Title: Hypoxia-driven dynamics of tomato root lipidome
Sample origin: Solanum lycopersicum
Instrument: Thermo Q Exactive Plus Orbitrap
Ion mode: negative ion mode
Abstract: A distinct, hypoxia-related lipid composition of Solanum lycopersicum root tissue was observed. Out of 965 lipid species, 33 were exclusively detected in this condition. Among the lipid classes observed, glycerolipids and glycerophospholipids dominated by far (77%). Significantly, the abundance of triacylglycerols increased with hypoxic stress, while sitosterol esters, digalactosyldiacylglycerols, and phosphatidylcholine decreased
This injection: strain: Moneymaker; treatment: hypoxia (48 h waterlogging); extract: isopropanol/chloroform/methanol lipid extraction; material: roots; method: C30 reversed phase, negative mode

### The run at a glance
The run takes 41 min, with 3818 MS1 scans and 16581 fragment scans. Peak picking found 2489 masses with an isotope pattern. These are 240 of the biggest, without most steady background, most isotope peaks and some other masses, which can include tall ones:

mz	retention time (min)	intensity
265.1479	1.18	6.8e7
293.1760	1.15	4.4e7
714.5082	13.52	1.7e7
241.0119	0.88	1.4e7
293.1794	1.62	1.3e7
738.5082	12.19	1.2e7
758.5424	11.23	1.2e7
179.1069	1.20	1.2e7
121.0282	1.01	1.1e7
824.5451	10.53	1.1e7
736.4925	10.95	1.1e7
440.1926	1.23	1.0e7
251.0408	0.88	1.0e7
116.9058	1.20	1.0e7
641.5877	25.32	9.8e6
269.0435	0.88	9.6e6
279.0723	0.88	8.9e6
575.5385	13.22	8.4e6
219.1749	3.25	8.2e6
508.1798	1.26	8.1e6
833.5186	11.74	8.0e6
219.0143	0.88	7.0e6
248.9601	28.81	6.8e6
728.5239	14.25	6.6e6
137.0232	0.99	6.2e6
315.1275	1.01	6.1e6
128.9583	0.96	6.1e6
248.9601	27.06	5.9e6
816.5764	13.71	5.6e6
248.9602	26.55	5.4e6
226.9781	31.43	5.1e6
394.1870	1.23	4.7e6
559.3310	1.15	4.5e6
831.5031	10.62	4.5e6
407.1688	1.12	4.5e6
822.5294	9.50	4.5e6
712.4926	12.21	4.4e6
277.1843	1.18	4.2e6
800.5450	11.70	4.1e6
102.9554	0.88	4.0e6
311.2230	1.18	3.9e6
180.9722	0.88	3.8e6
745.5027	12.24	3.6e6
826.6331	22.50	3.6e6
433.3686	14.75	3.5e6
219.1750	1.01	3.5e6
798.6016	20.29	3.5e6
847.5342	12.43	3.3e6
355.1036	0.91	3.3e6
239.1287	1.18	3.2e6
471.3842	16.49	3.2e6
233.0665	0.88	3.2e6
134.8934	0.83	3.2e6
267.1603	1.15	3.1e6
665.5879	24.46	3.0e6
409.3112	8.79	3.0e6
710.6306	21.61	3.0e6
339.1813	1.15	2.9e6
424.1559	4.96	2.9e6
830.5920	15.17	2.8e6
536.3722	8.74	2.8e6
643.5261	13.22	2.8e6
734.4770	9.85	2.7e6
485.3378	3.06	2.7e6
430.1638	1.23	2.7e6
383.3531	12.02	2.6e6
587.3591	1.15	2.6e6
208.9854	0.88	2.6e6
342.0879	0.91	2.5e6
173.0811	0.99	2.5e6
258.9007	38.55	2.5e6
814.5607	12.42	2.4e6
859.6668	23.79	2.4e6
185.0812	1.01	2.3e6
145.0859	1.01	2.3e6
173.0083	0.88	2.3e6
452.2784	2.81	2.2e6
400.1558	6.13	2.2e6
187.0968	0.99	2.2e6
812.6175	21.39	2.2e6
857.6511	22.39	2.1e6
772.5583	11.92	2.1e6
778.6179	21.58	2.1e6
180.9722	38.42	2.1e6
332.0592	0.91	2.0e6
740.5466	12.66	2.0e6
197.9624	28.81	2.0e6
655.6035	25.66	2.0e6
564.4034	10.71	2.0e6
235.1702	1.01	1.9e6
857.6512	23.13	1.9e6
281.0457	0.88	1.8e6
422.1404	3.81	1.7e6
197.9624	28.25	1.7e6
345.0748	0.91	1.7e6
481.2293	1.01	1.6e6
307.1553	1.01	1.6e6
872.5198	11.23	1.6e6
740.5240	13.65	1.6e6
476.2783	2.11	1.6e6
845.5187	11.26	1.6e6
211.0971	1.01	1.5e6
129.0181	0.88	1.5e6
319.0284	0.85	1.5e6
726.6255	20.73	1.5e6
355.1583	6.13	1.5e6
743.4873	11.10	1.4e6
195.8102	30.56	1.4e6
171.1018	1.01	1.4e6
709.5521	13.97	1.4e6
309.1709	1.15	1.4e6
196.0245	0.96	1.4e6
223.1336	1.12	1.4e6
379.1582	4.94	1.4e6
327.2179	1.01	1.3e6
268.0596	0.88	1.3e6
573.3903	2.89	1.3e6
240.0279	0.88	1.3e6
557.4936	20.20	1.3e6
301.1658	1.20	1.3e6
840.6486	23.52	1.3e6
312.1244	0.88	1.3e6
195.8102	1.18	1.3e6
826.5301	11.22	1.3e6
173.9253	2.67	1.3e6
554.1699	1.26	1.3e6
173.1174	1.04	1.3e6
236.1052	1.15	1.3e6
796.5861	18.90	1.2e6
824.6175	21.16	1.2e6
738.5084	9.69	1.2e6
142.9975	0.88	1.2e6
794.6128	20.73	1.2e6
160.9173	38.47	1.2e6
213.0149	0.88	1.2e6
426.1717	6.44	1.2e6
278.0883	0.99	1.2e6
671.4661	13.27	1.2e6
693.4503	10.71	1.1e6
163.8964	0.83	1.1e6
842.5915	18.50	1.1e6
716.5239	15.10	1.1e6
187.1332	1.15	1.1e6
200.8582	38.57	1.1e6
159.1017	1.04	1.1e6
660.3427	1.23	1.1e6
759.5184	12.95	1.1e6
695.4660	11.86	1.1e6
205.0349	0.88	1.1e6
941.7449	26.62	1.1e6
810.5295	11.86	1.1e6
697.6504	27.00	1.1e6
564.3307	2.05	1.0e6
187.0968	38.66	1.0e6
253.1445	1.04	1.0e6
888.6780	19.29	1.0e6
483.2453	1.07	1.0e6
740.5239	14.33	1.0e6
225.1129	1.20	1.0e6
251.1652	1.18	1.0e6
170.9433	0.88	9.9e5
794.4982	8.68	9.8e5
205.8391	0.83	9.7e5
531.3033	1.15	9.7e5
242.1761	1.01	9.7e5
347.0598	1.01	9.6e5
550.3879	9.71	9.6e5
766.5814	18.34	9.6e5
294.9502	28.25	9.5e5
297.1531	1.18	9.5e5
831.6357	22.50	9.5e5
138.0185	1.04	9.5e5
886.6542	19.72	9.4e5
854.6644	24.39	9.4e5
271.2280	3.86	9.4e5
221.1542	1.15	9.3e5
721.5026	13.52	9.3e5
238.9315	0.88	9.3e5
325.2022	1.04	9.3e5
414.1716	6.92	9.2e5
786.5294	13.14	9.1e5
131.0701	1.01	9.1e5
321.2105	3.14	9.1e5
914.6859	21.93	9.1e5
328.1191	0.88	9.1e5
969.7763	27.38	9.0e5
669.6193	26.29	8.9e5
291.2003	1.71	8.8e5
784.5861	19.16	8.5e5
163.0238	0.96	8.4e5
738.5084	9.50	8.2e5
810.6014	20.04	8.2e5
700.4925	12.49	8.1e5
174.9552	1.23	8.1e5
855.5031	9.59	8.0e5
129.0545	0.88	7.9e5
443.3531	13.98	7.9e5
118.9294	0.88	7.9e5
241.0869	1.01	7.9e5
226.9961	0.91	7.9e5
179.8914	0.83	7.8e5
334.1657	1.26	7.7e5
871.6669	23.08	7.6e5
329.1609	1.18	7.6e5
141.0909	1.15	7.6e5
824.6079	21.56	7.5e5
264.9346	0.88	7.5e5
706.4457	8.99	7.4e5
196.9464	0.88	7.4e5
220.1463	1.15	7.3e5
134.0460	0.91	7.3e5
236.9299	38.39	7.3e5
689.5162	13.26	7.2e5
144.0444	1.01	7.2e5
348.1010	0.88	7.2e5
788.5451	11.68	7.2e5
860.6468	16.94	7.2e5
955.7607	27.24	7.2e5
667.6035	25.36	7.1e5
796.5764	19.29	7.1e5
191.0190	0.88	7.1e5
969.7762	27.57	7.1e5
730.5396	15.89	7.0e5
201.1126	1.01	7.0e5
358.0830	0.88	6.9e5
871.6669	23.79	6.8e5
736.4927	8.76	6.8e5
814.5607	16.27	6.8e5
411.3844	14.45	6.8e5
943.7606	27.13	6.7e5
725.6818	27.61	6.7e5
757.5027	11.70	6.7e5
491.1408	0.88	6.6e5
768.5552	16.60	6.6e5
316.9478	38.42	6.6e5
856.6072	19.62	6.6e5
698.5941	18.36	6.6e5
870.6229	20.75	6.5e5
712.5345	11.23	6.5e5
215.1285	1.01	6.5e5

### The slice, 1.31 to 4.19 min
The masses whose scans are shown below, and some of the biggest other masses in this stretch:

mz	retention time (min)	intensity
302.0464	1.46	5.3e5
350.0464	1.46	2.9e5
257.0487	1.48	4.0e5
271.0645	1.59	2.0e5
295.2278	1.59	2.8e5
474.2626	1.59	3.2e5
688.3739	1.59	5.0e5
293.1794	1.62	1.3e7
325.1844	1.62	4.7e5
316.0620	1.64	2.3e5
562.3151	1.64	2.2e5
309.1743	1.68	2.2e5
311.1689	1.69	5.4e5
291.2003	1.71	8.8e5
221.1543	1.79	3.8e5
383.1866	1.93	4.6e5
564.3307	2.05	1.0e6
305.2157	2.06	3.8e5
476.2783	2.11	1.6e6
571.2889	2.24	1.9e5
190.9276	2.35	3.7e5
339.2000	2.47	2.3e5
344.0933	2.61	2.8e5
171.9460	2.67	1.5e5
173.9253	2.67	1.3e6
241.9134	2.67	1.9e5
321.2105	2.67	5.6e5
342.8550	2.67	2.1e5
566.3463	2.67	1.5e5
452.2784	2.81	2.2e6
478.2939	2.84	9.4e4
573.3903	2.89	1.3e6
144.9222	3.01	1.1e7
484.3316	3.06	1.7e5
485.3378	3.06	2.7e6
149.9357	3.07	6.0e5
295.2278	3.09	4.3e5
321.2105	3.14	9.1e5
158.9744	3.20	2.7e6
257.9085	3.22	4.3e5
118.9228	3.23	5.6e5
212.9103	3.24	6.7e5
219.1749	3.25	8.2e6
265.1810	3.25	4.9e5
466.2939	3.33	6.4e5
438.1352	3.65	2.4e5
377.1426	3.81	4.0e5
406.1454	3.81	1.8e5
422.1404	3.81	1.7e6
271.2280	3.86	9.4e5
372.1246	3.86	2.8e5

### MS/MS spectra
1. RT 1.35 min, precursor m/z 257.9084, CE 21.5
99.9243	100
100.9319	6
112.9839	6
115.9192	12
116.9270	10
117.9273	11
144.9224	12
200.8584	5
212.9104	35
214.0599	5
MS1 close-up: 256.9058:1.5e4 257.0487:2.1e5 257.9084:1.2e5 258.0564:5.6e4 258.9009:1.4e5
Likely inorganic or metal-containing ion.

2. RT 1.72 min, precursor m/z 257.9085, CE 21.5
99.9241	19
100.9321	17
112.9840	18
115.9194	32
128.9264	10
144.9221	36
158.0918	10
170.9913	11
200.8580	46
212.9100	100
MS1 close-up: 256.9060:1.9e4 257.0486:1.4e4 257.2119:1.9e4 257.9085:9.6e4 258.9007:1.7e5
Likely inorganic or metal-containing ion.

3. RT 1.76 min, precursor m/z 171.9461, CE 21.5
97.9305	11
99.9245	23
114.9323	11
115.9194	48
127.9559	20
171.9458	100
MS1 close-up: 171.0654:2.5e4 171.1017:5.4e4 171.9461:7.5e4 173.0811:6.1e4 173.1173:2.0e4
Likely inorganic or metal-containing ion.

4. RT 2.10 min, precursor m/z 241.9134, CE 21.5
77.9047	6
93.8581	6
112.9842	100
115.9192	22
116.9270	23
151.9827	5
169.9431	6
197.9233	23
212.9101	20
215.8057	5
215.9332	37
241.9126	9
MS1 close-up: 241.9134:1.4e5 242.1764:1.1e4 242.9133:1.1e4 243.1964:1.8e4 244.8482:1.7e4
Likely inorganic or metal-containing ion.

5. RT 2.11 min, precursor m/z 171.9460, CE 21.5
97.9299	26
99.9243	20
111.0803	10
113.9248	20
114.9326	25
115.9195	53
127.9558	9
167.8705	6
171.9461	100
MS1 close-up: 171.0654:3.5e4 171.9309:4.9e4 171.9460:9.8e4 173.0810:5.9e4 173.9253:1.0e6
Likely inorganic or metal-containing ion.

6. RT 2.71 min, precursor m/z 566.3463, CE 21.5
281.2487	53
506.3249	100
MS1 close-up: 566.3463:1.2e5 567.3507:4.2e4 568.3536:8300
[M+HCOO]- of LPC 18:1, C26H52NO7P (rule-based lipid annotation).

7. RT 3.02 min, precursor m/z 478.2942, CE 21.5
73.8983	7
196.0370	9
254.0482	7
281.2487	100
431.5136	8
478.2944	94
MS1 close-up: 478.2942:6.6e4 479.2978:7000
Level 3: LPE 18:1 | C23H46NO7P | [M-H]-.

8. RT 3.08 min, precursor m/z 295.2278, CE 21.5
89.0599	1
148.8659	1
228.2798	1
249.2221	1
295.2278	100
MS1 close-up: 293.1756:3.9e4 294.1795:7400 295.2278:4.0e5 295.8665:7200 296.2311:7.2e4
Composition C18H31O3-; not identified further. Class: Fatty Acyls.

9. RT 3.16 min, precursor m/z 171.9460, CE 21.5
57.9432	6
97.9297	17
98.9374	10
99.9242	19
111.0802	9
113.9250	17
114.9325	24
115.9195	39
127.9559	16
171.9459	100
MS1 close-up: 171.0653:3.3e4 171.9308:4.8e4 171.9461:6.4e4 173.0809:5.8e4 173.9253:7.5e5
Likely inorganic or metal-containing ion.

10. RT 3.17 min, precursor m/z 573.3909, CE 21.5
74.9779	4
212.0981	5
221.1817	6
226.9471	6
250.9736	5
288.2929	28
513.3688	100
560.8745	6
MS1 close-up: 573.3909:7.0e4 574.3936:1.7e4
Neutral losses: C2H4O2 to 513.3688. Ranked ion formulas (unconfirmed): C33H53N2O6-, score 0.27.

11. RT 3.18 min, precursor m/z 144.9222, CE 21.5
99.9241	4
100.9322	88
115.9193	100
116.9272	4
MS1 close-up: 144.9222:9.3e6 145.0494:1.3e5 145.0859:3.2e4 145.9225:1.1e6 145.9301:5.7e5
Likely inorganic or metal-containing ion.

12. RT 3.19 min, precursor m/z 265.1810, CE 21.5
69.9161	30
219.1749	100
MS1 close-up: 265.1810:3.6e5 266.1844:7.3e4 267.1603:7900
Composition C16H25O3-; not identified further.

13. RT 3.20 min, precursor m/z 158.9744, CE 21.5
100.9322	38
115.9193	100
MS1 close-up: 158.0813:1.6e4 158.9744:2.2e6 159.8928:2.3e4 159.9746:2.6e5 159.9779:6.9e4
Likely inorganic or metal-containing ion.

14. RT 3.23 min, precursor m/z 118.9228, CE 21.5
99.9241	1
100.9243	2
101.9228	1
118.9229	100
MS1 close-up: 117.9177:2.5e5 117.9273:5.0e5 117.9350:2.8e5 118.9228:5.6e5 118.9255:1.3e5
Likely inorganic or metal-containing ion.

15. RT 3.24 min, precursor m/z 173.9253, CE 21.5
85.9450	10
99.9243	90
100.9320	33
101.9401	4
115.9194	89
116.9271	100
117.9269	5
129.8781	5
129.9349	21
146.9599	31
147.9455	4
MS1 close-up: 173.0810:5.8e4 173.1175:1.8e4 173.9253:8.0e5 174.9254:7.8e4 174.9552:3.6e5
Likely inorganic or metal-containing ion.

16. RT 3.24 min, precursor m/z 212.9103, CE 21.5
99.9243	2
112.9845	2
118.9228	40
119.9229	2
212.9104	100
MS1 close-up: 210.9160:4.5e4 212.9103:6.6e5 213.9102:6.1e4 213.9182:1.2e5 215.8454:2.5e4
Likely inorganic or metal-containing ion.

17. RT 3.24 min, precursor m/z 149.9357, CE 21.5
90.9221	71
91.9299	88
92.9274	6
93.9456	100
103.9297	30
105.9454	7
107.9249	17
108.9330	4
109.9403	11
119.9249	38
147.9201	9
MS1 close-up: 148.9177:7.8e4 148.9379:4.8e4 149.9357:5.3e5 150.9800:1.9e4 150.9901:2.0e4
Likely inorganic or metal-containing ion.

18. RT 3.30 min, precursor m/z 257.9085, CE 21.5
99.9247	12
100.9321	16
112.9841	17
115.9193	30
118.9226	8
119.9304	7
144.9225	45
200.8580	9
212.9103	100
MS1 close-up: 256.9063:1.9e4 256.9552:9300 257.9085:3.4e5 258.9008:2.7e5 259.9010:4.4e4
Likely inorganic or metal-containing ion.

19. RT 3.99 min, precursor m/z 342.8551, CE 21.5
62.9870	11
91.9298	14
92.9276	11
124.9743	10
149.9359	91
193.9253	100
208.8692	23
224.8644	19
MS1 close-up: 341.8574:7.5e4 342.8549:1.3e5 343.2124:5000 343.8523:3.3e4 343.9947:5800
Likely inorganic or metal-containing ion.

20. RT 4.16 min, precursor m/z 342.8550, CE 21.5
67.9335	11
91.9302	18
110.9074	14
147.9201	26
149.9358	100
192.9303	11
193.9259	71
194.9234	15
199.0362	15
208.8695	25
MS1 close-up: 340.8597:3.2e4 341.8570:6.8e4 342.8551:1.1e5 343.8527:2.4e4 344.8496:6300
Likely inorganic or metal-containing ion.

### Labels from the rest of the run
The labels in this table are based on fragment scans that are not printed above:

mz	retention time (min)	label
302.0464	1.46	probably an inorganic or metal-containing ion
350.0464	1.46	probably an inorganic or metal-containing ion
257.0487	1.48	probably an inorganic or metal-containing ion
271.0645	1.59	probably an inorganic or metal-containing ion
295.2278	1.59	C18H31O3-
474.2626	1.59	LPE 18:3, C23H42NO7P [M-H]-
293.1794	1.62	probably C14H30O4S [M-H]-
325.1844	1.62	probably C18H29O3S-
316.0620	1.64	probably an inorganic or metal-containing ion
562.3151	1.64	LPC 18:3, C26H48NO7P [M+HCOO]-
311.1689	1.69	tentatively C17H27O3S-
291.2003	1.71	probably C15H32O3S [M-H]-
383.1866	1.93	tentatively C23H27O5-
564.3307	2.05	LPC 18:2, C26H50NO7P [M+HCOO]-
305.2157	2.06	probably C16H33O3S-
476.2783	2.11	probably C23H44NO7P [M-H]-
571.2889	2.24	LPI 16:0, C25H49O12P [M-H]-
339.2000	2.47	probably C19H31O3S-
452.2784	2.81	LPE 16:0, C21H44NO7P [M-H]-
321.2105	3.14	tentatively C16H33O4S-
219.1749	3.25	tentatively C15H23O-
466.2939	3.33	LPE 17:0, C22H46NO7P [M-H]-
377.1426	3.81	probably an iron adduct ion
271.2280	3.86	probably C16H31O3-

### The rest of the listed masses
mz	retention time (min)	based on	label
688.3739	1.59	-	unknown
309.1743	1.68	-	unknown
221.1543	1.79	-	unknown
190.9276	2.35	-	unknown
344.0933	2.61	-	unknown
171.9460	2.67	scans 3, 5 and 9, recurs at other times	probably an inorganic or metal-containing ion (perhaps background, or a peak's tail)
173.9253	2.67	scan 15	probably an inorganic or metal-containing ion
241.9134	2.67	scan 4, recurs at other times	probably an inorganic or metal-containing ion (perhaps background, or a peak's tail)
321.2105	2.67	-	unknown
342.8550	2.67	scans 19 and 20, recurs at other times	probably an inorganic or metal-containing ion (perhaps background, or a peak's tail)
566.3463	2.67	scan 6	LPC 18:1, C26H52NO7P [M+HCOO]-
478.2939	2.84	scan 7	LPE 18:1, C23H46NO7P [M-H]-
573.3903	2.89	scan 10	unknown
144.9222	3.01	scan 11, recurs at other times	probably an inorganic or metal-containing ion (perhaps background, or a peak's tail)
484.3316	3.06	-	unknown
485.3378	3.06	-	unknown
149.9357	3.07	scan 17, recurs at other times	probably an inorganic or metal-containing ion (perhaps background, or a peak's tail)
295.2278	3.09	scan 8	C18H31O3-
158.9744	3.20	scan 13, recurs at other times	probably an inorganic or metal-containing ion (perhaps background, or a peak's tail)
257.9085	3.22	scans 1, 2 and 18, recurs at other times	probably an inorganic or metal-containing ion (perhaps background, or a peak's tail)
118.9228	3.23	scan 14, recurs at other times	probably an inorganic or metal-containing ion (perhaps background, or a peak's tail)
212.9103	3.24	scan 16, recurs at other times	probably an inorganic or metal-containing ion (perhaps background, or a peak's tail)
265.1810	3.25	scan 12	C16H25O3-
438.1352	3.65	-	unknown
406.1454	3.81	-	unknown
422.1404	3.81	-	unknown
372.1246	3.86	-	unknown